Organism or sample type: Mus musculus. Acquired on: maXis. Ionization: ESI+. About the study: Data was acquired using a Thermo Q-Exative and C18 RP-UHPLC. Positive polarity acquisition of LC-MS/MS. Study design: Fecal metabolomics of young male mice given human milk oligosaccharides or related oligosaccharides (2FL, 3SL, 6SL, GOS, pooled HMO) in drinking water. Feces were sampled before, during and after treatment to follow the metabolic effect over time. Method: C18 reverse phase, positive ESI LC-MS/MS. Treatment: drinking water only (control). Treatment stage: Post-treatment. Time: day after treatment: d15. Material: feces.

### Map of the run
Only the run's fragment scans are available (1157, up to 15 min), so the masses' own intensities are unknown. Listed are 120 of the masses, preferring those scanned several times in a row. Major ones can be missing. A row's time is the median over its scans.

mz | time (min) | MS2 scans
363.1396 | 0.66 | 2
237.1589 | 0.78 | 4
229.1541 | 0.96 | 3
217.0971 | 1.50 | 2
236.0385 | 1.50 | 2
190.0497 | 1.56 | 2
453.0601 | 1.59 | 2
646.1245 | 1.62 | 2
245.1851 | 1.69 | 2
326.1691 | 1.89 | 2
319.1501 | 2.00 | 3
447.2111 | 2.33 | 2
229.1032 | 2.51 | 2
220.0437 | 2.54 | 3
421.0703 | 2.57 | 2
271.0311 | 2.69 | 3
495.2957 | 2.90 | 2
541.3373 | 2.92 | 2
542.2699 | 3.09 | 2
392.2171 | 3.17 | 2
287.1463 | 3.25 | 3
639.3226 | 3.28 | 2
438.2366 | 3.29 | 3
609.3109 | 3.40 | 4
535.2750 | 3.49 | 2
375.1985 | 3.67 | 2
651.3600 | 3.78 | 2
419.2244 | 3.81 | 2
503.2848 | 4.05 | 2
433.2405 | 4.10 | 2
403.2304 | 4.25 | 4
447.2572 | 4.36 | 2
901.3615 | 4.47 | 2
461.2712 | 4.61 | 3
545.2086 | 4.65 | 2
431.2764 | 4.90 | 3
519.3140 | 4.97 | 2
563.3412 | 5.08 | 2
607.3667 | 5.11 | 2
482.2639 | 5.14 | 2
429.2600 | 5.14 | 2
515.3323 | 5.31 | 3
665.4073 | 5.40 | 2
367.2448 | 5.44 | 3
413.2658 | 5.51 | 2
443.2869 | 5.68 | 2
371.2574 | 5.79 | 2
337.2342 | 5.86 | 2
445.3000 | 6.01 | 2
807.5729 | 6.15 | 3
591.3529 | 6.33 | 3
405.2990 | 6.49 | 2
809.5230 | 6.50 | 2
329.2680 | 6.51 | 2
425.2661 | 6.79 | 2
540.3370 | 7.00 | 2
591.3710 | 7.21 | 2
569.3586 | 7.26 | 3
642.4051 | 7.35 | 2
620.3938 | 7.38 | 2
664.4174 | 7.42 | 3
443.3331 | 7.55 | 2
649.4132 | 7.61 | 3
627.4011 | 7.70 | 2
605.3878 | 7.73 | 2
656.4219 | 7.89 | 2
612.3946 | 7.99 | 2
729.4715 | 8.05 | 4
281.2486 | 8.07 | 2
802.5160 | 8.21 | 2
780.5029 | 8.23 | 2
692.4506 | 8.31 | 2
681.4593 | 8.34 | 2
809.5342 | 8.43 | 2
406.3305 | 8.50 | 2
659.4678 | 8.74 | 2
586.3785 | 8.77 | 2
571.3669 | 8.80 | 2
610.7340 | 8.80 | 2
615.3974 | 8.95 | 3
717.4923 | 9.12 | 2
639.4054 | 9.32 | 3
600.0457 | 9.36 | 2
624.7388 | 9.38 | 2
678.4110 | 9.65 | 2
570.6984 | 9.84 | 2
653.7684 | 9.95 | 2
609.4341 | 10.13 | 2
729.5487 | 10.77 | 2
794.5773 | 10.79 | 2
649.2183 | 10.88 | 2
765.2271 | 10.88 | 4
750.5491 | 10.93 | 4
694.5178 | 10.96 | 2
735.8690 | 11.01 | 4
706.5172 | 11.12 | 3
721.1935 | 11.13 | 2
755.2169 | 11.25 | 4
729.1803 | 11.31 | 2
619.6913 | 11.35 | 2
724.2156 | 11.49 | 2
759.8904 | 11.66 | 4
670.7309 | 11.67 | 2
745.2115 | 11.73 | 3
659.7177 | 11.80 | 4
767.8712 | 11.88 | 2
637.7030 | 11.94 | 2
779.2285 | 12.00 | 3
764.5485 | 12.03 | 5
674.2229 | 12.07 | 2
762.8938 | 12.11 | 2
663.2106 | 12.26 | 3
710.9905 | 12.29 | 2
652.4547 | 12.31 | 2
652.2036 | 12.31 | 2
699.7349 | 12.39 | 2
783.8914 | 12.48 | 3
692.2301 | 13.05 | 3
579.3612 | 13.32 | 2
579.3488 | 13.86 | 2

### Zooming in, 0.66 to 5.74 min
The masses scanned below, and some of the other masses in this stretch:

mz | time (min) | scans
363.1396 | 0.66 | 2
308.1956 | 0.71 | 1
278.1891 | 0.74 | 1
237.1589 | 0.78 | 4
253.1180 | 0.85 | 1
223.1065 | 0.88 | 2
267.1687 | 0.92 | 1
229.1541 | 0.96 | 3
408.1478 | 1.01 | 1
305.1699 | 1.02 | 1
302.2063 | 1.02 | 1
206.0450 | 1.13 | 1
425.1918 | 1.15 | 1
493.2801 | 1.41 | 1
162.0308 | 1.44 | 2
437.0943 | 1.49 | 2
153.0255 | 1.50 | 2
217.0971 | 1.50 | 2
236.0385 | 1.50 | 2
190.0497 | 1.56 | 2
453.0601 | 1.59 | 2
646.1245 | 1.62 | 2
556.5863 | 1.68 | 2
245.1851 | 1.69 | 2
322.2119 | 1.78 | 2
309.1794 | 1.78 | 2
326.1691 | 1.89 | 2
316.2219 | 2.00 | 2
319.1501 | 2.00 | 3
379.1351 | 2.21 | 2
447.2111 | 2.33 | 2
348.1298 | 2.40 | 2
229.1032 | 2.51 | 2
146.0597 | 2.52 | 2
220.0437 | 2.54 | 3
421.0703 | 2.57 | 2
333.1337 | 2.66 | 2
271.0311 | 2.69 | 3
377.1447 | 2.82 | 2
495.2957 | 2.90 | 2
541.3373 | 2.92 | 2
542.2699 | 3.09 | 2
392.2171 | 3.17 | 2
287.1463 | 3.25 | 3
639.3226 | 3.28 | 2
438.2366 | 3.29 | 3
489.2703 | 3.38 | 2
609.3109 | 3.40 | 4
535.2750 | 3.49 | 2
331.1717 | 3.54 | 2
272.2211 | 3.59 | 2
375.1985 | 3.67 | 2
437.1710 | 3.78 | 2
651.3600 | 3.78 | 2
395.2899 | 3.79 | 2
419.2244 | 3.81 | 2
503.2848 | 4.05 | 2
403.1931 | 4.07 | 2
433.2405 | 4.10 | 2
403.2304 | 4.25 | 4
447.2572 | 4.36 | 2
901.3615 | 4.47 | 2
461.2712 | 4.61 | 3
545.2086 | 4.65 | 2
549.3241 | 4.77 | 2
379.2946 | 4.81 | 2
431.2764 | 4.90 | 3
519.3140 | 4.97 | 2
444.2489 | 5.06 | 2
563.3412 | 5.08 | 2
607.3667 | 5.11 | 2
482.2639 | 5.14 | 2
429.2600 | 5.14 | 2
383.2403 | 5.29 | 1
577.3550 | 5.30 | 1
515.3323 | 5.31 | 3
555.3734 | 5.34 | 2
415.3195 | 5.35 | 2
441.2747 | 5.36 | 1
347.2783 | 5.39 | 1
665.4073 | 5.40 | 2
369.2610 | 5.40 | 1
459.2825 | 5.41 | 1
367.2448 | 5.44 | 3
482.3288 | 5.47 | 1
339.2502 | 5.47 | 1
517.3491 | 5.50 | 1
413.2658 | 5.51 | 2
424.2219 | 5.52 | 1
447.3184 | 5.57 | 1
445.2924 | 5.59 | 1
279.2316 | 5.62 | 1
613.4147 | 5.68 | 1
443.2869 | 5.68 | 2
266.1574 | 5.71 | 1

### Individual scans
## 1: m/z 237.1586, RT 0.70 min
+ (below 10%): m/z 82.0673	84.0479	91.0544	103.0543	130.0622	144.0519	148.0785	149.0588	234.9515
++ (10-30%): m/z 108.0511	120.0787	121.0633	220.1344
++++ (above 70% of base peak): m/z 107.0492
Best ion formula, uncertain: C13H21N2O2+.
Peaks: 220.1344 = C13H18NO2+ | 149.0588 = C9H9O2+ | 107.0492 = C7H7O+ | 103.0543 = C8H7+ | 91.0544 = C7H7+

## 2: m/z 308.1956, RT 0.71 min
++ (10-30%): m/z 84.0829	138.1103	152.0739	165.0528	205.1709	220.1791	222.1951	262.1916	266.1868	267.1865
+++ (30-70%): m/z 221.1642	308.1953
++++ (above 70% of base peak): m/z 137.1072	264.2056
Likely formula C16H25N3O3 ([M+H]+, ion C16H26N3O3+). This scan alone may not settle the call.
Peaks: 308.1953 = C16H26N3O3+ precursor | 266.1868 = C14H24N3O2+ | 264.2056 = C15H26N3O+ | 262.1916 = C15H24N3O+ | 222.1951 = C13H24N3+ | 221.1642 = C13H21N2O+ | 220.1791 = C13H22N3+ | 205.1709 = C13H21N2+ | 137.1072 = C8H13N2+

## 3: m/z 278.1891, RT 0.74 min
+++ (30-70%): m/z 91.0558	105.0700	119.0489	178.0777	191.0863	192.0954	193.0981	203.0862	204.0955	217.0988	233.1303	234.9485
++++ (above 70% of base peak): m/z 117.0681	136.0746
Composition C20H24N+; not identified further. This scan alone may not settle the call. Some main peaks are unassigned, so the spectrum may be mixed.

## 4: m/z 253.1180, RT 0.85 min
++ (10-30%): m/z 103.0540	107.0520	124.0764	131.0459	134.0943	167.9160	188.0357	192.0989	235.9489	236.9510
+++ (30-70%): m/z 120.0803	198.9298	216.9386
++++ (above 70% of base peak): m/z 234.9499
Best ion formula, uncertain: C12H17N2O4+. This scan alone may not settle the call. Some main peaks are unassigned, so the spectrum may be mixed.

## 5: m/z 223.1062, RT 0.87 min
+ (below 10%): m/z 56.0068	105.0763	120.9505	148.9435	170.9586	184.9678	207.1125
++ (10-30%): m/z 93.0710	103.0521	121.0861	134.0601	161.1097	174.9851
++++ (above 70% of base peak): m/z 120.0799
Best ion formula, uncertain: C11H15N2O3+.
Peaks: 134.0601 = C8H8NO+ | 120.0799 = C8H10N+ | 93.0710 = C7H9+

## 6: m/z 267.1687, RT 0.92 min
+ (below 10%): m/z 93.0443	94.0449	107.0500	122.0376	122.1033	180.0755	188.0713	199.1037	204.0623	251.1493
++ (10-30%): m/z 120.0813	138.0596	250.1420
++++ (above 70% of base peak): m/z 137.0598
Tentatively COc1cc(CCC(=O)NCCCCN)ccc1O (C14H22N2O3, [M+H]+). Class: Phenols. This scan alone may not settle the call.
Candidates for C14H22N2O3 [M+H]+, with the chance of each: COc1cc(CCC(=O)NCCCCN)ccc1O 0.57 | 6-amino-N-[2-(3,4-dihydroxyphenyl)ethyl]hexanamide, NCCCCCC(=O)NCCc1ccc(O)c(O)c1 0.04 | COc1ccc(CCC(=O)NCCCCN)cc1O (in silico) 0.03 | something else 0.36
Peaks: 250.1420 = C14H20NO3+ | 137.0598 = C8H9O2+ | 120.0813 = C8H10N+ | 107.0500 = C7H7O+ | 93.0443 = C5H5N2+

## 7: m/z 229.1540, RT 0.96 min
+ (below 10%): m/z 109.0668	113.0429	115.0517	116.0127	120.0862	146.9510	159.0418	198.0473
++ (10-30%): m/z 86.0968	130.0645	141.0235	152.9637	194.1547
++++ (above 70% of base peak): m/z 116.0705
Likely formula C11H20N2O3 ([M+H]+, ion C11H21N2O3+). This scan alone may not settle the call.
Peaks: 130.0645 = C9H8N+ | 116.0705 = C5H10NO2+ | 86.0968 = C5H12N+

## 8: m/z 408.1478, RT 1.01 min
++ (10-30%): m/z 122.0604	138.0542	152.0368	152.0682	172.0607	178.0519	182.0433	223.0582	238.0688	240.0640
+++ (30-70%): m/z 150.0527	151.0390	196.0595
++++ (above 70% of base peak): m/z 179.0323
Likely formula C16H25NO11 ([M+H]+, ion C16H26NO11+). This scan alone may not settle the call.
Peaks: 223.0582 = C11H11O5+ | 196.0595 = C9H10NO4+ | 182.0433 = C8H8NO4+ | 172.0607 = C7H10NO4+ | 151.0390 = C8H7O3+ | 138.0542 = C7H8NO2+ | 122.0604 = C7H8NO+

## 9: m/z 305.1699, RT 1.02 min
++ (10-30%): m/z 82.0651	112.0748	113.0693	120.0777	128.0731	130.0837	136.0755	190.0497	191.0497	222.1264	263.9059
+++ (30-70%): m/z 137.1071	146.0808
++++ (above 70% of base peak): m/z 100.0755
Likely formula C13H24N2O6 ([M+H]+, ion C13H25N2O6+). This scan alone may not settle the call.
Peaks: 146.0808 = C6H12NO3+ | 137.1071 = C8H13N2+ | 136.0755 = C8H10NO+ | 112.0748 = C6H10NO+ | 100.0755 = C5H10NO+ | 82.0651 = C5H8N+

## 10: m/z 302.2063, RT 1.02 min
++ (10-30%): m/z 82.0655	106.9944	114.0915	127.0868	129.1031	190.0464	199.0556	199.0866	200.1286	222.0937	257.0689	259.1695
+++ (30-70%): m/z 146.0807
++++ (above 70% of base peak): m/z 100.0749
Best ion formula, uncertain: C14H28N3O4+. The call may need more than this one scan.
Peaks: 200.1286 = C10H18NO3+ | 146.0807 = C6H12NO3+ | 129.1031 = C6H13N2O+ | 127.0868 = C6H11N2O+ | 114.0915 = C6H12NO+ | 100.0749 = C5H10NO+ | 82.0655 = C5H8N+

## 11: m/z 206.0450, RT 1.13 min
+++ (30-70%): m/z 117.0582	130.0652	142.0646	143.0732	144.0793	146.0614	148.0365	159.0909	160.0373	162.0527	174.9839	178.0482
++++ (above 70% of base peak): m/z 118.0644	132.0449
Composition C10H8NO4+; not identified further. This scan alone may not settle the call. Some main peaks are unassigned, so the spectrum may be mixed.

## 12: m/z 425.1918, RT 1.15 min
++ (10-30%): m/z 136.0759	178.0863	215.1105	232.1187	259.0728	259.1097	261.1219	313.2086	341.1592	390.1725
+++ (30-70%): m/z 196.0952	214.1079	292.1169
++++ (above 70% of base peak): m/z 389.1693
Likely formula C20H28N2O8 ([M+H]+, ion C20H29N2O8+). This scan alone may not settle the call.
Candidates for C20H28N2O8 [M+H]+, with the chance of each: O=C(O)C(Cc1ccccc1)NC(=O)C1CCCN1CC(=O)C(O)C(O)C(O)CO (in silico) 0.16 | O=C(O)C(Cc1ccccc1)NC(=O)C1CCCN1CC1(O)OC(CO)C(O)C1O (in silico) 0.06 | something else 0.78
Peaks: 389.1693 = C20H25N2O6+ | 341.1592 = C17H25O7+ | 292.1169 = C15H18NO5+ | 261.1219 = C14H17N2O3+ | 232.1187 = C10H18NO5+ | 214.1079 = C10H16NO4+ | 196.0952 = C10H14NO3+ | 178.0863 = C10H12NO2+ | 136.0759 = C8H10NO+

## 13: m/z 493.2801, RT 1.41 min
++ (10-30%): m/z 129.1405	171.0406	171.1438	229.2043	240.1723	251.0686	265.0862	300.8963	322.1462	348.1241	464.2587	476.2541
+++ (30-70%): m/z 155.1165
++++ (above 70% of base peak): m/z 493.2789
Best ion formula, uncertain: C28H37N4O4+. The call may need more than this one scan.

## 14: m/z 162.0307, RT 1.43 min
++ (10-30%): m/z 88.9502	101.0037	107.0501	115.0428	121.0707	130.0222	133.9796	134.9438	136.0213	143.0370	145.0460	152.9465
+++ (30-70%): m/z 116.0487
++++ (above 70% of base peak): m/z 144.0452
Fragments with one fitting formula: 107.0501 C7H7O+.

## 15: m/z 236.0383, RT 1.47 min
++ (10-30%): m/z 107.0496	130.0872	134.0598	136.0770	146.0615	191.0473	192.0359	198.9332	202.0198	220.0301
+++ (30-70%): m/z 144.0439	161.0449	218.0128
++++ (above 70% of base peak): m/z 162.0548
Unknown.

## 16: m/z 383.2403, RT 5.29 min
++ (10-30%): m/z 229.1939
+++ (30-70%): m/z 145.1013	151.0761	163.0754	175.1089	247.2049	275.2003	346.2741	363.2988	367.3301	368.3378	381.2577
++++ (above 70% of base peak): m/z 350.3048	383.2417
Fragments with one fitting formula: 145.1013 C11H13+.

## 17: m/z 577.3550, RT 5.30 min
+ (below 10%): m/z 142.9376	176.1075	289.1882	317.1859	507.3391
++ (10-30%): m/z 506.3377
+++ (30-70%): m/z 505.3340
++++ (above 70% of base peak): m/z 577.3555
Best ion formula, uncertain: C40H46N2Na+. This ion alone may not settle the call.

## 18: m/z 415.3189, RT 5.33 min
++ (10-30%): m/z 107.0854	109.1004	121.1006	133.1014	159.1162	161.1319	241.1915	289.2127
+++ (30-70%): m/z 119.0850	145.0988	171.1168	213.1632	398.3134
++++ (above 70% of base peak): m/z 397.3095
Likely trihydroxycholestanoic acid, CC(CCCC(C)C1CCC2C3C(O)CC4CC(O)CCC4(C)C3CC(O)C12C)C(=O)O or a close isomer (C27H46O5, [M+H-2H2O]+). Class: Steroids and steroid derivatives.
Candidates for C27H46O5 [M+H-2H2O]+, with the chance of each: trihydroxycholestanoic acid, CC(CCCC(C)C1CCC2C3C(O)CC4CC(O)CCC4(C)C3CC(O)C12C)C(=O)O 0.21 | CC(CCCC(C)C1CC(O)C2C3C(O)CC4CC(O)CCC4(C)C3CCC12C)C(=O)O 0.06 | CCC1C(O)C2C(CC(O)C3(C)C(C(C)CC(C)C(=O)O)CCC23)C2(C)CCC(O)CC12 0.04 | something else 0.69
Peaks: 397.3095 = C27H41O2+ | 213.1632 = C16H21+ | 171.1168 = C13H15+ | 161.1319 = C12H17+ | 159.1162 = C12H15+ | 133.1014 = C10H13+ | 121.1006 = C9H13+ | 119.0850 = C9H11+ | 109.1004 = C8H13+ | 107.0854 = C8H11+

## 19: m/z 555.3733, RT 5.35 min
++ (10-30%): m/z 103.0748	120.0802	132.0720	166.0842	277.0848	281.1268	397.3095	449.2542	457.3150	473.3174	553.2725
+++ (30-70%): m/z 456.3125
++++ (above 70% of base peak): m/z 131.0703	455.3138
Best ion formula, uncertain: C40H47N2+. This ion alone may not settle the call. Some main peaks are unassigned, so the spectrum may be mixed.

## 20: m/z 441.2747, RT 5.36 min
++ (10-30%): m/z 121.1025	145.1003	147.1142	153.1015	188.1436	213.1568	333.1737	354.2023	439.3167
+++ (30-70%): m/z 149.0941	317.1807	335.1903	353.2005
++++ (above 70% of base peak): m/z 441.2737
Fragments with one fitting formula: 121.1025 C9H13+.

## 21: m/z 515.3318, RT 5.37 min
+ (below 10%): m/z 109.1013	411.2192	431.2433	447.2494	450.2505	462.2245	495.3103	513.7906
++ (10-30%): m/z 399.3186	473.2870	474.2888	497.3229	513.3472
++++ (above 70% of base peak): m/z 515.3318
Best ion formula, uncertain: C26H47N2O8+. This scan alone may not settle the call.

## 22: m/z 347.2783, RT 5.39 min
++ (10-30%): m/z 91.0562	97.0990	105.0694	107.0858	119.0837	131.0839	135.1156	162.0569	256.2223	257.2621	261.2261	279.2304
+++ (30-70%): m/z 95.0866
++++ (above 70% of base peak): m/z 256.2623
Composition C19H39O5+; not identified further. This scan alone may not settle the call.

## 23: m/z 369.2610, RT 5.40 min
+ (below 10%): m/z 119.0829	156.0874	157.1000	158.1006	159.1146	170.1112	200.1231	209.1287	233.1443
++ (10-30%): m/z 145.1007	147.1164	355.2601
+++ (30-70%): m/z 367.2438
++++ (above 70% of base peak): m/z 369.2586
Fragments with one fitting formula: 147.1164 C11H15+.

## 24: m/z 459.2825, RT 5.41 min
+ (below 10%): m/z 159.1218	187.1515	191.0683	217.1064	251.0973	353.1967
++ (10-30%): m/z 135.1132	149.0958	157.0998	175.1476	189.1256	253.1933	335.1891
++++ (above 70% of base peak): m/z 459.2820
Best ion formula, uncertain: C24H40N2NaO5+. This ion alone may not settle the call.
Peaks: 459.2820 = C24H40N2NaO5+ precursor | 191.0683 = C9H12NaO3+ | 189.1256 = C11H18NaO+ | 175.1476 = C13H19+ | 149.0958 = C10H13O+

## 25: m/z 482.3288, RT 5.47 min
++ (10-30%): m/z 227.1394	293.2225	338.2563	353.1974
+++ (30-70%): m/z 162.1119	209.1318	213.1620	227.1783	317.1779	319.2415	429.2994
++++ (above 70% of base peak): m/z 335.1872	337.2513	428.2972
Likely formula C27H47NO4S ([M+H]+, ion C27H48NO4S+). This scan alone may not settle the call.
Candidates for C27H47NO4S [M+H]+, with the chance of each: CSCCNC(=O)CCC(C)C1CCC2C3C(O)CC4CC(O)CCC4(C)C3CC(O)C12C 0.47 | CSCCNC(=O)CCC(C)C1CCC2C3C(O)C(O)C4CC(O)CCC4(C)C3CCC12C 0.08 | something else 0.45
Peaks: 428.2972 = C27H42NOS+ | 337.2513 = C24H33O+ | 319.2415 = C24H31+ | 317.1779 = C16H29O4S+ | 227.1783 = C17H23+ | 213.1620 = C16H21+ | 209.1318 = C16H17+ | 162.1119 = C7H16NO3+

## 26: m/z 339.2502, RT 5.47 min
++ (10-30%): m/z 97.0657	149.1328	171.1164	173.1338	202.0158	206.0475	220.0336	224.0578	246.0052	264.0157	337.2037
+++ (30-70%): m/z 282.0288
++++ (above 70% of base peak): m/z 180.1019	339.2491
Fragments with one fitting formula: 97.0657 C6H9O+.

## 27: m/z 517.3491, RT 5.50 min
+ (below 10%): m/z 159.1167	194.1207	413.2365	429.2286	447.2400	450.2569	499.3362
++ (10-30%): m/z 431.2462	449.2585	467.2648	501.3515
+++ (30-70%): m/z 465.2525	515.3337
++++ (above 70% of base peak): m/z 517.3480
Precursor loses H2O to 499.3362. Fragments with one fitting formula: 159.1167 C12H15+.

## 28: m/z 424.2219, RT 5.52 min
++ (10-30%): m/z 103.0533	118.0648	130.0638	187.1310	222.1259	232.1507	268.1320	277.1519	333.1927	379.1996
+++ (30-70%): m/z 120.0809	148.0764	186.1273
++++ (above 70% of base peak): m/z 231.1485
Likely formula C24H29N3O4 ([M+H]+, ion C24H30N3O4+). Class: Carboxylic acids and derivatives. This scan alone may not settle the call.
Peaks: 379.1996 = C23H27N2O3+ | 268.1320 = C17H18NO2+ | 231.1485 = C14H19N2O+ | 222.1259 = C16H16N+ | 186.1273 = C13H16N+ | 148.0764 = C9H10NO+ | 130.0638 = C9H8N+ | 120.0809 = C8H10N+ | 118.0648 = C8H8N+ | 103.0533 = C8H7+

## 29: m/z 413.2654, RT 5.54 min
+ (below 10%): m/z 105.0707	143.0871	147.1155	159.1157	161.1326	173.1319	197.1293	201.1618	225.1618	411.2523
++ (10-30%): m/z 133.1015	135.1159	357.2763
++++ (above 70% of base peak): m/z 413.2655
Best ion formula, uncertain: C24H38NaO4+.
Candidates for C24H38O4 [M+Na]+, with the chance of each: Apocholic acid, CC(CCC(=O)O)C1CCC2=C3CCC4CC(O)CCC4(C)C3CC(O)C21C 0.14 | 3beta,6beta-Dihydroxychol-4-en-24-oic Acid, CC(CCC(=O)O)C1CCC2C3CC(O)C4=CC(O)CCC4(C)C3CCC12C 0.08 | something else 0.78
Peaks: 413.2655 = C24H38NaO4+ precursor | 173.1319 = C13H17+ | 161.1326 = C12H17+ | 135.1159 = C10H15+ | 133.1015 = C10H13+ | 105.0707 = C8H9+

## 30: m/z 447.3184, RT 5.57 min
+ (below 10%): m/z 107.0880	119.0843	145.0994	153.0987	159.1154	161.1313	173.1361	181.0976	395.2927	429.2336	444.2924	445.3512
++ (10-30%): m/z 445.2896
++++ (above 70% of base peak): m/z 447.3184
Unassigned.

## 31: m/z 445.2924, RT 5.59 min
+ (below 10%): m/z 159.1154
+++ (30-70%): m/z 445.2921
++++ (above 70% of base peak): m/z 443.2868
Composition C25H42NaO5+; not identified further. Some main peaks are unassigned, so the spectrum may be mixed.

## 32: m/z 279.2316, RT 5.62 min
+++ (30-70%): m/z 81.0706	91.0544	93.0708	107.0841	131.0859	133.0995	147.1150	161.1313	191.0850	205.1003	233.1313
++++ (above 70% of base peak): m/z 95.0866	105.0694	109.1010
Composition C18H31O2+; not identified further.

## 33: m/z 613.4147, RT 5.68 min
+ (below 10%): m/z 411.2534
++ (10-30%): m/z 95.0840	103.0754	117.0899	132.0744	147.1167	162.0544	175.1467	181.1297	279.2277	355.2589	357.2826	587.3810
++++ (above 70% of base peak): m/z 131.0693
Fragments with one fitting formula: 147.1167 C11H15+.

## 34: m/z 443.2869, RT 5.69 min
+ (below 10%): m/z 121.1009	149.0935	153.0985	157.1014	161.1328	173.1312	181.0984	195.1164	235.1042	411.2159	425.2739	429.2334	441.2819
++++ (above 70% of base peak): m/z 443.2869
Best ion formula, uncertain: C24H40N2NaO4+. This scan alone may not settle the call.
Peaks: 425.2739 = C24H38N2NaO3+ | 235.1042 = C10H16N2NaO3+ | 195.1164 = C15H15+ | 161.1328 = C12H17+ | 157.1014 = C12H13+ | 153.0985 = C6H14N2NaO+ | 149.0935 = C8H14NaO+ | 121.1009 = C9H13+

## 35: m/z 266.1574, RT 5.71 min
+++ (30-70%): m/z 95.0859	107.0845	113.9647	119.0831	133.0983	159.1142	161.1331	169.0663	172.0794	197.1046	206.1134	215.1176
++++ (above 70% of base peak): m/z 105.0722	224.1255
Fragments with one fitting formula: 161.1331 C12H17+, 95.0859 C7H11+.

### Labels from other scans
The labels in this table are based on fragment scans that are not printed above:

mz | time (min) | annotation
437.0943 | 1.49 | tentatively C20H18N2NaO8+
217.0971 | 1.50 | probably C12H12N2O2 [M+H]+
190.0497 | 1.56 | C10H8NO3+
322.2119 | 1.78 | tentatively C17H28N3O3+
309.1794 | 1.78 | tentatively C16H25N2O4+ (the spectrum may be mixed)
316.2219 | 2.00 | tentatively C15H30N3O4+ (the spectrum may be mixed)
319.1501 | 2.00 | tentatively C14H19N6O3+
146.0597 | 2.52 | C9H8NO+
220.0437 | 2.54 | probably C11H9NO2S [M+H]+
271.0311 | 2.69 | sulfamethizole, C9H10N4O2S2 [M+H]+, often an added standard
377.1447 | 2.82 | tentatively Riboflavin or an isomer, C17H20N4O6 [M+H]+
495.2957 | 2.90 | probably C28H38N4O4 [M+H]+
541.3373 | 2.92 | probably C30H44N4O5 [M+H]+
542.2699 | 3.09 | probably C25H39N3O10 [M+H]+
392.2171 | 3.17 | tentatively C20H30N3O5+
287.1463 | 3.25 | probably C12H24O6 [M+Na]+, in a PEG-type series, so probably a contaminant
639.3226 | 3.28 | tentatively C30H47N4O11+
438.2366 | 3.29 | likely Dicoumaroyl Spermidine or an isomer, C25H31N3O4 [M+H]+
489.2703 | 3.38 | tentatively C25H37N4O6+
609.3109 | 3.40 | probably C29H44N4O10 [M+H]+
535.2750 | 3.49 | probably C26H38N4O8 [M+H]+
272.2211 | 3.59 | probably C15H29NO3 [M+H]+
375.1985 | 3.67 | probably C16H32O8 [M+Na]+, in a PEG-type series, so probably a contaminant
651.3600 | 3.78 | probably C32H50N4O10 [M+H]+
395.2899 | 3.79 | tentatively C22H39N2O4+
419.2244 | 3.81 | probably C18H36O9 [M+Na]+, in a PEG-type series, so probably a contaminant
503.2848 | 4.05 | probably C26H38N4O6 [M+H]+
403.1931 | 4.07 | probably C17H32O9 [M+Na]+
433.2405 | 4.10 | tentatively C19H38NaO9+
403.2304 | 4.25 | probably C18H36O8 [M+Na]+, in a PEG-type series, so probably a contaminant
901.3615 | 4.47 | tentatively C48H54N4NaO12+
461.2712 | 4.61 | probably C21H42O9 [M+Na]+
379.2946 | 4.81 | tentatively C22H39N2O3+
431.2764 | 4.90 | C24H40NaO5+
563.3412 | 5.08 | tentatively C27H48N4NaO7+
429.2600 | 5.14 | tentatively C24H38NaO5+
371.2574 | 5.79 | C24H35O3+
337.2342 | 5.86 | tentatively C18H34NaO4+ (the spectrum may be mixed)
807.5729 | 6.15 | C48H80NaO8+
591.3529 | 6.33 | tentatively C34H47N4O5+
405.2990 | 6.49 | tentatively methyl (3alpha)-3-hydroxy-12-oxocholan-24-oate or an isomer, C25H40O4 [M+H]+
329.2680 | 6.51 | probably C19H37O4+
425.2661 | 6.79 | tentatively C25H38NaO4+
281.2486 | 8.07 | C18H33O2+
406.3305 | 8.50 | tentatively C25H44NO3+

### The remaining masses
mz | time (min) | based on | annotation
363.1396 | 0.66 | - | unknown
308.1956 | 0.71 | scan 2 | probably C16H25N3O3 [M+H]+
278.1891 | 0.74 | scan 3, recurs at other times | probably C20H24N+ (the spectrum may be mixed) (perhaps background, or a peak's tail)
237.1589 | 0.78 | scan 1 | tentatively C13H21N2O2+
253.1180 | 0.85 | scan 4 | tentatively C12H17N2O4+ (the spectrum may be mixed)
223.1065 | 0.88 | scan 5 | tentatively C11H15N2O3+
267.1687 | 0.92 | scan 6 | tentatively COc1cc(CCC(=O)NCCCCN)ccc1O, C14H22N2O3 [M+H]+
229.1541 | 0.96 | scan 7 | probably C11H20N2O3 [M+H]+
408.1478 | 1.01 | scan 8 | probably C16H25NO11 [M+H]+
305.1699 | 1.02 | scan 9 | probably C13H24N2O6 [M+H]+
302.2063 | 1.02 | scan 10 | tentatively C14H28N3O4+
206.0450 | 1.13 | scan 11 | probably C10H8NO4+ (the spectrum may be mixed)
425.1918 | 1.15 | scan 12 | probably C20H28N2O8 [M+H]+
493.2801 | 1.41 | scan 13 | tentatively C28H37N4O4+
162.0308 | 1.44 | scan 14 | unknown
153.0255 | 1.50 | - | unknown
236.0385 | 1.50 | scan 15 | unknown
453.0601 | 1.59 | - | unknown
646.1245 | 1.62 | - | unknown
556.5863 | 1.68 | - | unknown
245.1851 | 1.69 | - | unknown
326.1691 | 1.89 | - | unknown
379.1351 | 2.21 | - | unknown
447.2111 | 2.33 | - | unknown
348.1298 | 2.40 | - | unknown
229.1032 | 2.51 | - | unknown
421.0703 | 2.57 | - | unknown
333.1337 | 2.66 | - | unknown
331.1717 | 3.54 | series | probably an ethoxylated polymer, in a series 44.026 Da apart in neutral mass
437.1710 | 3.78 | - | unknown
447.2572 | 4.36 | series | probably an ethoxylated polymer, in a series 44.026 Da apart in neutral mass
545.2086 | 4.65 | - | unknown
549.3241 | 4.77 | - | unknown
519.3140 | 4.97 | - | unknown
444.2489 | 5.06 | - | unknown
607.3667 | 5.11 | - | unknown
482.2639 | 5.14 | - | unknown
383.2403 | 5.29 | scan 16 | unknown
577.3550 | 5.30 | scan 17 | tentatively C40H46N2Na+
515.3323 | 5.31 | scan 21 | tentatively C26H47N2O8+
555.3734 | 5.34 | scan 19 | tentatively C40H47N2+ (the spectrum may be mixed)
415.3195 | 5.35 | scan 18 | likely trihydroxycholestanoic acid or an isomer, C27H46O5 [M+H-2H2O]+
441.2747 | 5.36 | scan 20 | unknown
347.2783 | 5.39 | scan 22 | probably C19H39O5+
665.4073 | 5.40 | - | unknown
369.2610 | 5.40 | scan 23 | unknown
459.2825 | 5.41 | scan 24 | tentatively C24H40N2NaO5+
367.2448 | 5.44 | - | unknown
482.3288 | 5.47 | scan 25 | probably C27H47NO4S [M+H]+
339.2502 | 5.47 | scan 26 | unknown
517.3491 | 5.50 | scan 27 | unknown
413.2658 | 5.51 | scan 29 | tentatively C24H38NaO4+
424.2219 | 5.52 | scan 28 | probably C24H29N3O4 [M+H]+
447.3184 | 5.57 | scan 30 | unknown
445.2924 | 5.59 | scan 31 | probably C25H42NaO5+ (the spectrum may be mixed)
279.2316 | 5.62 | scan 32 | probably C18H31O2+
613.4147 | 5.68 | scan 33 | unknown
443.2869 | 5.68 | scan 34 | tentatively C24H40N2NaO4+
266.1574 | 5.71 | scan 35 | unknown
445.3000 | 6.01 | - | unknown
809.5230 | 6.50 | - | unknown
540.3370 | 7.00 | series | probably an ethoxylated polymer, in a series 44.026 Da apart in neutral mass
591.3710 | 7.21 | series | probably an ethoxylated polymer, in a series 44.026 Da apart in neutral mass
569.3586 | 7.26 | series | probably an ethoxylated polymer, in a series 44.026 Da apart in neutral mass
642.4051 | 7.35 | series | probably an ethoxylated polymer, in a series 44.026 Da apart in neutral mass
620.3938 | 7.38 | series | probably an ethoxylated polymer, in a series 44.026 Da apart in neutral mass
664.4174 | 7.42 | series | probably an ethoxylated polymer, in a series 44.026 Da apart in neutral mass
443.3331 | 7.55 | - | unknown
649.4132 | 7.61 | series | probably an ethoxylated polymer, in a series 44.026 Da apart in neutral mass
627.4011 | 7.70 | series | probably an ethoxylated polymer, in a series 44.026 Da apart in neutral mass
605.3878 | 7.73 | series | probably an ethoxylated polymer, in a series 44.026 Da apart in neutral mass
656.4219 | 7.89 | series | probably an ethoxylated polymer, in a series 44.026 Da apart in neutral mass
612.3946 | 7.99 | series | probably an ethoxylated polymer, in a series 44.026 Da apart in neutral mass
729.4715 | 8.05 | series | probably an ethoxylated polymer, in a series 44.026 Da apart in neutral mass
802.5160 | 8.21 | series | probably an ethoxylated polymer, in a series 44.026 Da apart in neutral mass
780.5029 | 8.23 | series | probably an ethoxylated polymer, in a series 44.026 Da apart in neutral mass
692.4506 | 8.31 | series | probably an ethoxylated polymer, in a series 44.026 Da apart in neutral mass
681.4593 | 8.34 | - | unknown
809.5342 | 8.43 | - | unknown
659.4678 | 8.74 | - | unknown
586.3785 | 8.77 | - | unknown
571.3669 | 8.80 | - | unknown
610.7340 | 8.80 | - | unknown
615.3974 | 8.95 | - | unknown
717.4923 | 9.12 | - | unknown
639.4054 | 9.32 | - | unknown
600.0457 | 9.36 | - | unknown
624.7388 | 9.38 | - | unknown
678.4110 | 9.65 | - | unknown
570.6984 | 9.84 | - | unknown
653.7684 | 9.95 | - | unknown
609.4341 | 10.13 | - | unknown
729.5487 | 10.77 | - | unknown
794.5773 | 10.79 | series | probably an ethoxylated polymer, in a series 44.026 Da apart in neutral mass
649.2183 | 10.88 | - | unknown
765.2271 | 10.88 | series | probably an ethoxylated polymer, in a series 44.026 Da apart in neutral mass
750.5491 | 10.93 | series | probably an ethoxylated polymer, in a series 44.026 Da apart in neutral mass
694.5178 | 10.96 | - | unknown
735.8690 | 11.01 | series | probably an ethoxylated polymer, in a series 44.026 Da apart in neutral mass
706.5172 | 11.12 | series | probably an ethoxylated polymer, in a series 44.026 Da apart in neutral mass
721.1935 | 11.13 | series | probably an ethoxylated polymer, in a series 44.026 Da apart in neutral mass
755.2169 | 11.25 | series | probably an ethoxylated polymer, in a series 44.026 Da apart in neutral mass
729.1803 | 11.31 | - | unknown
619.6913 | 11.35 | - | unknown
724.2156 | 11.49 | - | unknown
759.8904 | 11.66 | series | probably an ethoxylated polymer, in a series 44.026 Da apart in neutral mass
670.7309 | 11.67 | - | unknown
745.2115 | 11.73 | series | probably an ethoxylated polymer, in a series 44.026 Da apart in neutral mass
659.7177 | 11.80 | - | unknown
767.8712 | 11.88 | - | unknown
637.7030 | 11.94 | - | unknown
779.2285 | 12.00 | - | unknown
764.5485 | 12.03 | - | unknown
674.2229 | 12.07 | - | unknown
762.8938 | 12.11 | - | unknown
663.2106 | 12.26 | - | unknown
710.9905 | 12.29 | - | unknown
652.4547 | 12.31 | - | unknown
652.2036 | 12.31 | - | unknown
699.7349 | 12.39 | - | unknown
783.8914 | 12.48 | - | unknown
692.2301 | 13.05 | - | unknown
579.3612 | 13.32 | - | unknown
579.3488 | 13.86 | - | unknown